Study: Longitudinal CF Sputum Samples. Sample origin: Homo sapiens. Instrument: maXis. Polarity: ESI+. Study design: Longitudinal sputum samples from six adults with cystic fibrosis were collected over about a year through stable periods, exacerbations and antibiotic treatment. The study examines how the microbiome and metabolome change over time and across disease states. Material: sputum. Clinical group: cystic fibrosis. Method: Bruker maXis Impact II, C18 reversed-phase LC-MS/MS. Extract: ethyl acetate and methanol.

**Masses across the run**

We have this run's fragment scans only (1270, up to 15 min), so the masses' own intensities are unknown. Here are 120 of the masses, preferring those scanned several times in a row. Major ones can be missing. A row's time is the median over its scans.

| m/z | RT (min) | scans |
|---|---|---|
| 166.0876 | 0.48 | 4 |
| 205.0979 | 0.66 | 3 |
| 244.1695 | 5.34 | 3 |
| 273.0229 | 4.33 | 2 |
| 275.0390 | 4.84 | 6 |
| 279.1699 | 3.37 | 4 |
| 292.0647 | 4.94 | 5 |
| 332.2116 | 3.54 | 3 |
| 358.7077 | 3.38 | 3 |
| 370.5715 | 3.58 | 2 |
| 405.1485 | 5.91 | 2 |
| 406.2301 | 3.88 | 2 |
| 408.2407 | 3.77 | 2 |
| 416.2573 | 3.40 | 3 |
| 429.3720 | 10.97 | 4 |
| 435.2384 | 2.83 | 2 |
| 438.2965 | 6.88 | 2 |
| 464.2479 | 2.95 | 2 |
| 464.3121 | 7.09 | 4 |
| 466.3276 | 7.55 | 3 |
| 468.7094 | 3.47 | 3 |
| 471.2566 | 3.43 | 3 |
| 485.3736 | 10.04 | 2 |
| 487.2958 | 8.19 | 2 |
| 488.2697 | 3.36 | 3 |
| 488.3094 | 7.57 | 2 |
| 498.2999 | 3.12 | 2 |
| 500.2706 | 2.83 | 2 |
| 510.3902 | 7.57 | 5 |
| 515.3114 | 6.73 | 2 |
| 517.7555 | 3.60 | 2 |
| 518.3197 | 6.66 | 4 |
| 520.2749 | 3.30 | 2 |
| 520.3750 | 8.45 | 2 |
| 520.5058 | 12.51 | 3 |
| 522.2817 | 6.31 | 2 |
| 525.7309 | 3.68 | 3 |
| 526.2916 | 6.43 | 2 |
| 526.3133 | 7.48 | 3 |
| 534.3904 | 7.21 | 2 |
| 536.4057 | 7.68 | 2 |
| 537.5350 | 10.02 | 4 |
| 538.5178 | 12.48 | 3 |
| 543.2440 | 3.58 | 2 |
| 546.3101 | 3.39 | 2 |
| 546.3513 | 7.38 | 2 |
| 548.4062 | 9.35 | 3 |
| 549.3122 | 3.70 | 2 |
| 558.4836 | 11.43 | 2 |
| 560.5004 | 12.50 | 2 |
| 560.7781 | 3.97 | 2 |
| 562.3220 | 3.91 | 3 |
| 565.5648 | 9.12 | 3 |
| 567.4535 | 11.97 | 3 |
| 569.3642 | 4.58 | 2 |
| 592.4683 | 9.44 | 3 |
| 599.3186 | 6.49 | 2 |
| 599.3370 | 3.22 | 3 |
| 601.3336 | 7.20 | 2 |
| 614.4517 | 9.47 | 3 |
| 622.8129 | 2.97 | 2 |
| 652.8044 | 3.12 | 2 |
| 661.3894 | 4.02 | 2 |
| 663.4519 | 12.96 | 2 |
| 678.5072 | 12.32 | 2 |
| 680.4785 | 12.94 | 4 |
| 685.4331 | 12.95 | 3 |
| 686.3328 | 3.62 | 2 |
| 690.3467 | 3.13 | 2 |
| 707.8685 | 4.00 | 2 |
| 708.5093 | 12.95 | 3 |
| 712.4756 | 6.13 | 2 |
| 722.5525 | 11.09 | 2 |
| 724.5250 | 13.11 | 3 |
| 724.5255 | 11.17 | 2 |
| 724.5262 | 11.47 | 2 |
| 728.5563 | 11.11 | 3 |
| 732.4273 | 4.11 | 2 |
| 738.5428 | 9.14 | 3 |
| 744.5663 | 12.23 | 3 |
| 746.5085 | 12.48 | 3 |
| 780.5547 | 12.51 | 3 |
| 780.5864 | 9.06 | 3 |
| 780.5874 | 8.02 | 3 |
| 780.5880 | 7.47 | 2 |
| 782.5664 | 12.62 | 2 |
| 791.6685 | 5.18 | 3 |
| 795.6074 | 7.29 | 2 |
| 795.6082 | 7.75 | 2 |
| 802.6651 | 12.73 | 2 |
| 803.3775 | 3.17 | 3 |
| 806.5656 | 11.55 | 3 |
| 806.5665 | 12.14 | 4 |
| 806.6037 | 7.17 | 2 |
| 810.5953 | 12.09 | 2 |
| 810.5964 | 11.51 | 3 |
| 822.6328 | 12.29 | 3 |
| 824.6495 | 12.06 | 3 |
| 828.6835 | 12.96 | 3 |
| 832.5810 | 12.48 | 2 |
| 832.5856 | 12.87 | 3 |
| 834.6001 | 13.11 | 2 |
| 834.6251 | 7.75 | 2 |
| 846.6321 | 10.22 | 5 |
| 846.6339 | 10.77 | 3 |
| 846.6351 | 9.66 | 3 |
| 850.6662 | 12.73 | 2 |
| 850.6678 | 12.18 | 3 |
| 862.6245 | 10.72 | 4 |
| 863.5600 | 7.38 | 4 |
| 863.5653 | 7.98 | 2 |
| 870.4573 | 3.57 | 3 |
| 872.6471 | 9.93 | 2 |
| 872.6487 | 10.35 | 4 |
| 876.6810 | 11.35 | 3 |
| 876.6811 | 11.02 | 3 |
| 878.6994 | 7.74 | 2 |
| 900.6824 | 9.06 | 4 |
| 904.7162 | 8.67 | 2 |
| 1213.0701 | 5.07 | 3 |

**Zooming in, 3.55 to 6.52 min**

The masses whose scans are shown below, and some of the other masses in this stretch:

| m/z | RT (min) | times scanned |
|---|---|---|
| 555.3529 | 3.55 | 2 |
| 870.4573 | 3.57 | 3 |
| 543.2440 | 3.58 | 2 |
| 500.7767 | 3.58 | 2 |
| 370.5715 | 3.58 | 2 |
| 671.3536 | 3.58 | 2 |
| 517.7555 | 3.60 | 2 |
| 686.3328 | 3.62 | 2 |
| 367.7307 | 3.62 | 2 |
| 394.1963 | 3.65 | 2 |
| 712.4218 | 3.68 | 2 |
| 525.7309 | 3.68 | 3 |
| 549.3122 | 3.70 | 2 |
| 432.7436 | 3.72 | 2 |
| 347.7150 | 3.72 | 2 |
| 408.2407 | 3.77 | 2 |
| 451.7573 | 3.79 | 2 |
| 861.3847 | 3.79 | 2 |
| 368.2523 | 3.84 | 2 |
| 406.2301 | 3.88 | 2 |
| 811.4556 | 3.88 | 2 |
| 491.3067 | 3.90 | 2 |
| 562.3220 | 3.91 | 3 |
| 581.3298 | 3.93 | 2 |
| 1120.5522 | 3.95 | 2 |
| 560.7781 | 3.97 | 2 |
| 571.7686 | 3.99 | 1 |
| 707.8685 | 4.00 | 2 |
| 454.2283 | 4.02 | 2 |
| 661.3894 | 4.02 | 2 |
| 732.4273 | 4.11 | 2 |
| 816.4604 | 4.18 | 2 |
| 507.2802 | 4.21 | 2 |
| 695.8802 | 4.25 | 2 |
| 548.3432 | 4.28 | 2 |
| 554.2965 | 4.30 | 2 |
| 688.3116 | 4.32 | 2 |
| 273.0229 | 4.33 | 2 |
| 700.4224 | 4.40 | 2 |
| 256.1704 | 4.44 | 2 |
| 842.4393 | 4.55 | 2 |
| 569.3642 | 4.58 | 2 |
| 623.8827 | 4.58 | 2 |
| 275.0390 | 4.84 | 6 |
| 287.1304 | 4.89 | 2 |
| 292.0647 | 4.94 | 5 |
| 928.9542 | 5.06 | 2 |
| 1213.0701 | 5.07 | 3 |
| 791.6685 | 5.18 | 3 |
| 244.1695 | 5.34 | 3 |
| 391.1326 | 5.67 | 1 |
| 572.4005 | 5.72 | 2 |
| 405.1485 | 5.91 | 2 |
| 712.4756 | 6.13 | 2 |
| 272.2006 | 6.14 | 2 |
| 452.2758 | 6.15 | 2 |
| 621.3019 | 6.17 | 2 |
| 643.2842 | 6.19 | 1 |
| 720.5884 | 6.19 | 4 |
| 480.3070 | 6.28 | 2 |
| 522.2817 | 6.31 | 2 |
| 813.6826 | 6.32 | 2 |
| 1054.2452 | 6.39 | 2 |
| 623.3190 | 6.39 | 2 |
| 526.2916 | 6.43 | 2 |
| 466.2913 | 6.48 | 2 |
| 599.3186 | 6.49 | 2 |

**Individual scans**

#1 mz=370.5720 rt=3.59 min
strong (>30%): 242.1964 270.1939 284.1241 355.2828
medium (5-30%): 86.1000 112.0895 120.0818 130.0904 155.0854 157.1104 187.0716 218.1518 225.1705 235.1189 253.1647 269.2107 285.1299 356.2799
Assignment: Fragments with one fitting formula: 155.0854 C12H11+. No formula scored well. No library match.

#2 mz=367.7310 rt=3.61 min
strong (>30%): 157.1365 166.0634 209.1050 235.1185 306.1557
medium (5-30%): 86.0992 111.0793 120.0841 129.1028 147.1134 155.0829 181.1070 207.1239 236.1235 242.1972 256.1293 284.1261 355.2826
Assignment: Fragments with one fitting formula: 147.1134 C6H15N2O2+, 129.1028 C6H13N2O+. No formula scored well. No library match.

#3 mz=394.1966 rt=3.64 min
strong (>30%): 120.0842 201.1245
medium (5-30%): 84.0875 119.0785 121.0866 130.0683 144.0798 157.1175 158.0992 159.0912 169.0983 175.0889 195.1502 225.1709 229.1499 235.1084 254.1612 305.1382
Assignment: Tentative composition C19H28N3O6+. This scan alone may not settle the call.

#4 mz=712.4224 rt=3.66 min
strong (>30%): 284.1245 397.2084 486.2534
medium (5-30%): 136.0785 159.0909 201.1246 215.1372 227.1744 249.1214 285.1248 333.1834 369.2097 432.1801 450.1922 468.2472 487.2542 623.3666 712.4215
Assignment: Ion C33H58N7O10+, likely [M+H]+ of C33H57N7O10; structure open. This scan alone may not settle the call.
Peaks: 159.0909 C10H11N2+ | 285.1248 C16H17N2O3+ | 333.1834 C19H21N6+ | 369.2097 C12H29N6O7+ | 432.1801 C23H28O8+• | 486.2534 C16H36N7O10+ | 623.3666 C31H51N4O9+ loss of C2H7N3O | 712.4215 precursor

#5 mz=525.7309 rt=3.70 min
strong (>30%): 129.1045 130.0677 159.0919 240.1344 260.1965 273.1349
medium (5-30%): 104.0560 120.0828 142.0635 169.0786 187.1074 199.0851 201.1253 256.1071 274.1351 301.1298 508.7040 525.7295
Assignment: Fragments with one fitting formula: 159.0919 C10H11N2+. Commonly read as 159.0919 (tryptophan immonium), though other structures fit. No formula scored well. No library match.

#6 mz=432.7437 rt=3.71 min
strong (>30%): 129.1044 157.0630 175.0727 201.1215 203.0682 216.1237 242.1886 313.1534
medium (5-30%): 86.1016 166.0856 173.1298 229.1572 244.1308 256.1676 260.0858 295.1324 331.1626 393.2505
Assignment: No formula scored well. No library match.

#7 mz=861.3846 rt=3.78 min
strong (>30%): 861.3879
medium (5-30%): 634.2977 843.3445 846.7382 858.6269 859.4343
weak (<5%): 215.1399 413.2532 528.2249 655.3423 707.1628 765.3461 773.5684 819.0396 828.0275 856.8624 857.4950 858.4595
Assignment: Tentative composition C42H62NaO17+.

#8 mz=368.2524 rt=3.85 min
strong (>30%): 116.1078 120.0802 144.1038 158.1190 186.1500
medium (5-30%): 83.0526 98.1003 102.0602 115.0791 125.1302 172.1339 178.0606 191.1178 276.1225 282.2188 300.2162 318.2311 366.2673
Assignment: Fragments with one fitting formula: 172.1339 C9H18NO2+, 120.0802 C8H10N+, 116.1078 C6H14NO+. Commonly read as 120.0802 (phenylalanine immonium), though other structures fit. No formula scored well. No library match.

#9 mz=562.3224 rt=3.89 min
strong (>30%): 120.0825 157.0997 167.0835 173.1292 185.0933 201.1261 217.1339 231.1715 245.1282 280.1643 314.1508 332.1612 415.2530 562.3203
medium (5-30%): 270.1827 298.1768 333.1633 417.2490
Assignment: Ion C28H44N5O7+, likely [M+H]+ of C28H43N5O7; structure open. Class: Polypeptides.
Peaks: 173.1292 C8H17N2O2+ | 201.1261 C12H15N3+• | 217.1339 C13H17N2O+ | 231.1715 C11H23N2O3+ | 245.1282 C14H17N2O2+ | 298.1768 C14H24N3O4+ | 314.1508 C17H20N3O3+ | 332.1612 C17H22N3O4+ | 417.2490 C22H33N4O4+ loss of C6H11NO3 | 562.3203 precursor
Possible structures for C28H43N5O7 [M+H]+ (probability): CCC(C)C(NC(=O)C(CO)NC(=O)C1CCCN1C(=O)C(N)Cc1ccccc1)C(=O)NC(C(=O)O)C(C)C (in silico) 7% | CC(C)CC(NC(=O)C(CO)NC(=O)C1CCCN1C(=O)C(N)Cc1ccccc1)C(=O)NC(C(=O)O)C(C)C (in silico) 5% | other 88%

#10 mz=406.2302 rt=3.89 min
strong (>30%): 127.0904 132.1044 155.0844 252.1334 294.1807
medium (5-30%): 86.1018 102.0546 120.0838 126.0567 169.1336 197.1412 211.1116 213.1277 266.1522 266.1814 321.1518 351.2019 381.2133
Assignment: Tentative composition C19H33N3NaO5+. This ion alone may not settle the call.

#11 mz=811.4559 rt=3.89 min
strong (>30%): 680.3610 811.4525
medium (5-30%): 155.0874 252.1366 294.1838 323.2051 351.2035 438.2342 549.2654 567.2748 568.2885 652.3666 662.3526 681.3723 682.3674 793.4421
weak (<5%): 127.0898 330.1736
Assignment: Tentative composition C37H63N8O12+.
Peaks: 323.2051 C11H27N6O5+ | 330.1736 C8H24N7O7+ | 567.2748 C20H39N8O11+ | 652.3666 C30H50N7O9+ loss of C7H13NO3 | 680.3610 C31H50N7O10+ loss of C6H13NO2 | 811.4525 precursor

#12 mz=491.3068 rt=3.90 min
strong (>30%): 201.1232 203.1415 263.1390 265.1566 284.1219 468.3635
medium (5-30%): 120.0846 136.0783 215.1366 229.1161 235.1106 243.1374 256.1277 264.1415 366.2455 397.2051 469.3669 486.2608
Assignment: No formula scored well. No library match.

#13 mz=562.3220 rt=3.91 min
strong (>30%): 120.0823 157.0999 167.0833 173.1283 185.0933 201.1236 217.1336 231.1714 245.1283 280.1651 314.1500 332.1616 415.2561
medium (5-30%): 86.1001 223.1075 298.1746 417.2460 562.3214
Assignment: Ion C28H44N5O7+, likely [M+H]+ of C28H43N5O7; structure open.
Peaks: 173.1283 C8H17N2O2+ | 201.1236 C9H17N2O3+ | 217.1336 C13H17N2O+ | 223.1075 C11H15N2O3+ | 231.1714 C11H23N2O3+ | 245.1283 C14H17N2O2+ | 280.1651 C14H22N3O3+ | 314.1500 C17H20N3O3+ | 332.1616 C17H22N3O4+ | 415.2561 C19H35N4O6+ loss of C9H9NO | 417.2460 C19H35N3O7+• | 562.3214 precursor
Possible structures for C28H43N5O7 [M+H]+ (probability): CCC(C)C(NC(=O)C(CO)NC(=O)C1CCCN1C(=O)C(N)Cc1ccccc1)C(=O)NC(C(=O)O)C(C)C (in silico) 7% | CC(C)CC(NC(=O)C(CO)NC(=O)C1CCCN1C(=O)C(N)Cc1ccccc1)C(=O)NC(C(=O)O)C(C)C (in silico) 5% | other 88%

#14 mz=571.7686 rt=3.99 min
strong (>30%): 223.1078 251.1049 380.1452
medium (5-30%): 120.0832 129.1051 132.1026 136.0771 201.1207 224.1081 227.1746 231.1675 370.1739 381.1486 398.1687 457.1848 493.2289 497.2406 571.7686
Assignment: Fragments with one fitting formula: 132.1026 C6H14NO2+. No formula scored well. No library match.

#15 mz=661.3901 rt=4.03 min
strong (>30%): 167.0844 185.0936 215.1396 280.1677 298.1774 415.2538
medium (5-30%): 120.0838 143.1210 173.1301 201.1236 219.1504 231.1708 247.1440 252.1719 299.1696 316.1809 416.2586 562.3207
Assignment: Ion C33H53N6O8+, likely [M+H]+ of C33H52N6O8; structure open.
Peaks: 201.1236 C9H17N2O3+ | 215.1396 C10H19N2O3+ | 219.1504 C13H19N2O+ | 231.1708 C11H23N2O3+ | 247.1440 C14H19N2O2+ | 298.1774 C14H24N3O4+ | 299.1696 C12H27O8+ | 316.1809 C21H22N3+ | 415.2538 C19H35N4O6+
Possible structures for C33H52N6O8 [M+H]+ (probability): CC(C)CC(NC(=O)C(CO)NC(=O)C1CCCN1C(=O)C(Cc1ccccc1)NC(=O)C(N)C(C)C)C(=O)NC(C(=O)O)C(C)C (in silico) 12% | other 88%

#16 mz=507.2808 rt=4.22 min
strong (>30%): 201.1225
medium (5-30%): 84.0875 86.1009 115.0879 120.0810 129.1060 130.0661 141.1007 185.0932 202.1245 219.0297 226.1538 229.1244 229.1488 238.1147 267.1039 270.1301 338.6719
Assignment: Composition C25H39N4O7+; not identified further. This scan alone may not settle the call.

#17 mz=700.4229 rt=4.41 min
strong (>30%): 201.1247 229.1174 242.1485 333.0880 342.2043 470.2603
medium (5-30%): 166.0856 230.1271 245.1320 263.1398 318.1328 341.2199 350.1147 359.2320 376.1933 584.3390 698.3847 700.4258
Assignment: Ion C32H58N7O10+, likely [M+H]+ of C32H57N7O10; structure open. Class: Carboxylic acids and derivatives. This scan alone may not settle the call.
Peaks: 166.0856 C9H12NO2+ | 229.1174 C8H15N5O3+• | 242.1485 C9H18N6O2+• | 245.1320 C19H17+ | 263.1398 C14H19N2O3+ | 342.2043 C17H24N7O+ | 470.2603 C21H36N5O7+ | 584.3390 C26H46N7O8+ loss of C6H12O2 | 700.4258 precursor

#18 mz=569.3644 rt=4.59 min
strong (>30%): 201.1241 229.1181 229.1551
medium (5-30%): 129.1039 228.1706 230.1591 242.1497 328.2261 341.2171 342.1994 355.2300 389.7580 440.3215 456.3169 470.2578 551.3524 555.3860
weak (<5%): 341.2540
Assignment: Tentative composition C27H49N6O7+. This scan alone may not settle the call.
Peaks: 201.1241 C9H17N2O3+ | 228.1706 C11H22N3O2+ | 229.1181 C10H17N2O4+ | 229.1551 C11H21N2O3+ | 242.1497 C11H20N3O3+ | 341.2171 C16H29N4O4+ | 341.2540 C17H33N4O3+ | 342.1994 C11H28N5O7+ | 355.2300 C12H31N6O6+ | 456.3169 C22H42N5O5+ loss of C5H7NO2

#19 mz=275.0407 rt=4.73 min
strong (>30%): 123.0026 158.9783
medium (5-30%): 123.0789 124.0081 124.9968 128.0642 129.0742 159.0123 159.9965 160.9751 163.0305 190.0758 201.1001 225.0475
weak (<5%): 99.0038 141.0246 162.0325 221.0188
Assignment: Formula candidates: C14H12ClN2S+ 0.09. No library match.

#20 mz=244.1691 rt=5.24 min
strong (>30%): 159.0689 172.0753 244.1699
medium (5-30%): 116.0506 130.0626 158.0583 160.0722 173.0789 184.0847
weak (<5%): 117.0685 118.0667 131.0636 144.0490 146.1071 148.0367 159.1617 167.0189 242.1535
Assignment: Tentative composition C16H22NO+. The call may need more than this one scan.
Peaks: 159.0689 C10H9NO+• | 172.0753 C11H10NO+ loss of C5H12 | 244.1699 precursor
Possible structures for C16H21NO [M+H]+ (probability): HHQ, CCCCCCCc1cc(=O)c2ccccc2[nH]1 31% | other 69%

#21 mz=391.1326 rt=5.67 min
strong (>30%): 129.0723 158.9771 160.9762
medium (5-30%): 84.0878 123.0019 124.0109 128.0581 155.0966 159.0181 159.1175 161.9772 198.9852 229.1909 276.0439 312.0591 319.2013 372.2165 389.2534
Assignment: Ion C21H25Cl2N2O+, likely [M+H]+ of C21H24Cl2N2O; structure open. Much of the strong signal is not assigned to this ion.

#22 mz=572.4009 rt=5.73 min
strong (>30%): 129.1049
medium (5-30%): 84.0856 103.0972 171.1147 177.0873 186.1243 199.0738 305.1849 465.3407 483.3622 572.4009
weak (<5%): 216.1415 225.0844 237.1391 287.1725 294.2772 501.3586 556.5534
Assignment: Ion C28H54N5O7+, likely [M+H]+ of C28H53N5O7; structure open. Much of the strong signal is not assigned to this ion.

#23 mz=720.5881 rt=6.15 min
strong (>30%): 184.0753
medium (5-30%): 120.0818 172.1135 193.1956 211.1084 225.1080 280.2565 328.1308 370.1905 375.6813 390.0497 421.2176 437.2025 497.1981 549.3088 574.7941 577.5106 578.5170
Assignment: Probably PC O-32:0, C40H82NO7P, as [M+H]+.
Peaks: 120.0818 C8H10N+ | 184.0753 C12H10NO+ | 193.1956 C14H25+

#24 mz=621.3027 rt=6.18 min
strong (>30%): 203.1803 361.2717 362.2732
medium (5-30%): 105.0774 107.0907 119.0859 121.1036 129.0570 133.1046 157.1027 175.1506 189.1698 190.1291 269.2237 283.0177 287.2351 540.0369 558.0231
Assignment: Composition C29H50O12P+; not identified further. This scan alone may not settle the call.

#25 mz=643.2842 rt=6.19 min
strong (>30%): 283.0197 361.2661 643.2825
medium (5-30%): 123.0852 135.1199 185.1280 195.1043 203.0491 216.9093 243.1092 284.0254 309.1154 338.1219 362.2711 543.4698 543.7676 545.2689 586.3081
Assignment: A weak lead: LPI 20:4, C29H49O12P, [M+Na]+.
Peaks: 283.0197 C6H13NaO9P+ | 309.1154 C10H22NaO9+ | 643.2825 precursor

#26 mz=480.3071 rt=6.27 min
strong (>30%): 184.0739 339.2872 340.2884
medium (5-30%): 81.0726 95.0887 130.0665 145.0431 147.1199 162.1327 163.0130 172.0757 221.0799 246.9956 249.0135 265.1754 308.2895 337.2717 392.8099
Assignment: Composition C23H47NO7P+; not identified further.

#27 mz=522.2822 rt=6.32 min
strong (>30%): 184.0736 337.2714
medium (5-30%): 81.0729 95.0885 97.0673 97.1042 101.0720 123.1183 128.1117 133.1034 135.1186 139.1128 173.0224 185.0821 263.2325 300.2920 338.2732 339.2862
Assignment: Tentative composition C24H45NO9P+.

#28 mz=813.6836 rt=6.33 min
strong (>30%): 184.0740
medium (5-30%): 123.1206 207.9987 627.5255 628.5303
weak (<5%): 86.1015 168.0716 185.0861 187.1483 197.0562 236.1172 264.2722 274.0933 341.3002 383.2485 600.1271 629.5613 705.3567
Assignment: Probably SM 42:2;O2, C47H93N2O6P, as [M+H]+.
Peaks: 184.0740 C5H15NO4P+ | 187.1483 C14H19+ | 627.5255 C36H72N2O4P+ loss of C11H22O2 | 629.5613 C38H78O4P+ loss of C9H16N2O2

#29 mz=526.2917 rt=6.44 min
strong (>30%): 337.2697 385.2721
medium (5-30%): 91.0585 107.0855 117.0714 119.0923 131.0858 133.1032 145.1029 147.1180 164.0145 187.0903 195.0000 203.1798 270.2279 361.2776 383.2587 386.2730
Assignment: Composition C27H45NO7P+; not identified further.

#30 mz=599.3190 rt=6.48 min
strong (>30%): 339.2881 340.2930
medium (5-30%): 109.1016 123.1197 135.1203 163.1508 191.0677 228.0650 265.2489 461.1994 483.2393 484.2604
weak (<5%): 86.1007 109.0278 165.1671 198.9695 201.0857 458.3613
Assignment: Tentative composition C27H52O12P+. This scan alone may not settle the call.

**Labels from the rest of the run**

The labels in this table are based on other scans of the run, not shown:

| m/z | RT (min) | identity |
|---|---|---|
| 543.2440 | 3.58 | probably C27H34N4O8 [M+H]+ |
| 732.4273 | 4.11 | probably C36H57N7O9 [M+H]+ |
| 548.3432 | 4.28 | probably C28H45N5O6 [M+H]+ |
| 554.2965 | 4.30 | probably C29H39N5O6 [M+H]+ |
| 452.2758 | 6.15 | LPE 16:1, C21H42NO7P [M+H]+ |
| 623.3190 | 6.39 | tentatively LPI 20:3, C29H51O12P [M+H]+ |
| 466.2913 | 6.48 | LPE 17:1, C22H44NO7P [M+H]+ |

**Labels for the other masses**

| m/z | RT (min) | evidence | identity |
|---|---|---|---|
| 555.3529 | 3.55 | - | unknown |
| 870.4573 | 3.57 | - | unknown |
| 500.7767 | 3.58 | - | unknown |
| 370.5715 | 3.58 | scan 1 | unknown |
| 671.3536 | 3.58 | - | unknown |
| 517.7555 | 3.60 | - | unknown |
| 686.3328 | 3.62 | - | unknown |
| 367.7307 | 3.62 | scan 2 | unknown |
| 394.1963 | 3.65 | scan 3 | tentatively C19H28N3O6+ |
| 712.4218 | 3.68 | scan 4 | probably C33H57N7O10 [M+H]+ |
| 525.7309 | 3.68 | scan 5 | unknown |
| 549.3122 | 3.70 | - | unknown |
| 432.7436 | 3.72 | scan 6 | unknown |
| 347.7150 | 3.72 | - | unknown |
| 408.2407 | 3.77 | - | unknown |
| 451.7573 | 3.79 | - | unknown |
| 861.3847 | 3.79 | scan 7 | tentatively C42H62NaO17+ |
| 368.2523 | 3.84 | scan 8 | unknown |
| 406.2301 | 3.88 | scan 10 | tentatively C19H33N3NaO5+ |
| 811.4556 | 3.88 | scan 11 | tentatively C37H63N8O12+ |
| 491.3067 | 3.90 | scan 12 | unknown |
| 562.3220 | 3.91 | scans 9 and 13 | probably C28H43N5O7 [M+H]+ |
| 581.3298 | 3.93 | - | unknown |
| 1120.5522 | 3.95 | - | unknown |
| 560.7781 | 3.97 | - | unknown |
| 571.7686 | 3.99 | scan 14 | unknown |
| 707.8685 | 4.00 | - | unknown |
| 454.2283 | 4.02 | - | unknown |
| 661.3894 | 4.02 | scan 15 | probably C33H52N6O8 [M+H]+ |
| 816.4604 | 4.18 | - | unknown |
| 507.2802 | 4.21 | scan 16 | probably C25H39N4O7+ |
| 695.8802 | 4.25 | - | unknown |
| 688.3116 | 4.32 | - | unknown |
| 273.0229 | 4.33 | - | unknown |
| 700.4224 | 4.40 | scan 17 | probably C32H57N7O10 [M+H]+ |
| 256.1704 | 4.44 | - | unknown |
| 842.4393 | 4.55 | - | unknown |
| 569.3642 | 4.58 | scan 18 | tentatively C27H49N6O7+ |
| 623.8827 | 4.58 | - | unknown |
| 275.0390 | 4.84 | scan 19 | unknown |
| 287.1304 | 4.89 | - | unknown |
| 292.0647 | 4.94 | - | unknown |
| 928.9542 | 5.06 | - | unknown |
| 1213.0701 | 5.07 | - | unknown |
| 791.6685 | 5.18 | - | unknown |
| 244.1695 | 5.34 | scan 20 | tentatively C16H22NO+ |
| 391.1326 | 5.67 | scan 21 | probably C21H24Cl2N2O [M+H]+ (the spectrum may be mixed) |
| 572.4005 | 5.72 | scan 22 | probably C28H53N5O7 [M+H]+ (the spectrum may be mixed) |
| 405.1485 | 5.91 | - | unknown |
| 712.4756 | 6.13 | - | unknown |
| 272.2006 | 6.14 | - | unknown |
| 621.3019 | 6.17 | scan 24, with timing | probably [M+H]+ of the molecule that gives 643.2842 (tentatively LPI 20:4) |
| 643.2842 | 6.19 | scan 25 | tentatively LPI 20:4, C29H49O12P [M+Na]+ |
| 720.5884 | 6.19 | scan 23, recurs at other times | likely PC O-32:0, C40H82NO7P [M+H]+ (perhaps background, or a peak's tail) |
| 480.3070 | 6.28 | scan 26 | probably C23H47NO7P+ |
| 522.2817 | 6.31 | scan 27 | tentatively C24H45NO9P+ |
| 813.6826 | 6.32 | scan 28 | likely SM 42:2;O2, C47H93N2O6P [M+H]+ |
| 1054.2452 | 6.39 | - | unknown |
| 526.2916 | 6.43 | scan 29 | probably C27H45NO7P+ |
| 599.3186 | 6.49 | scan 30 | tentatively C27H52O12P+ |

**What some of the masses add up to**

- At 6.19 min, 2 masses probably come from one molecule, tentatively LPI 20:4 (C29H49O12P): 643.2842 [M+Na]+ and 621.3019 [M+H]+.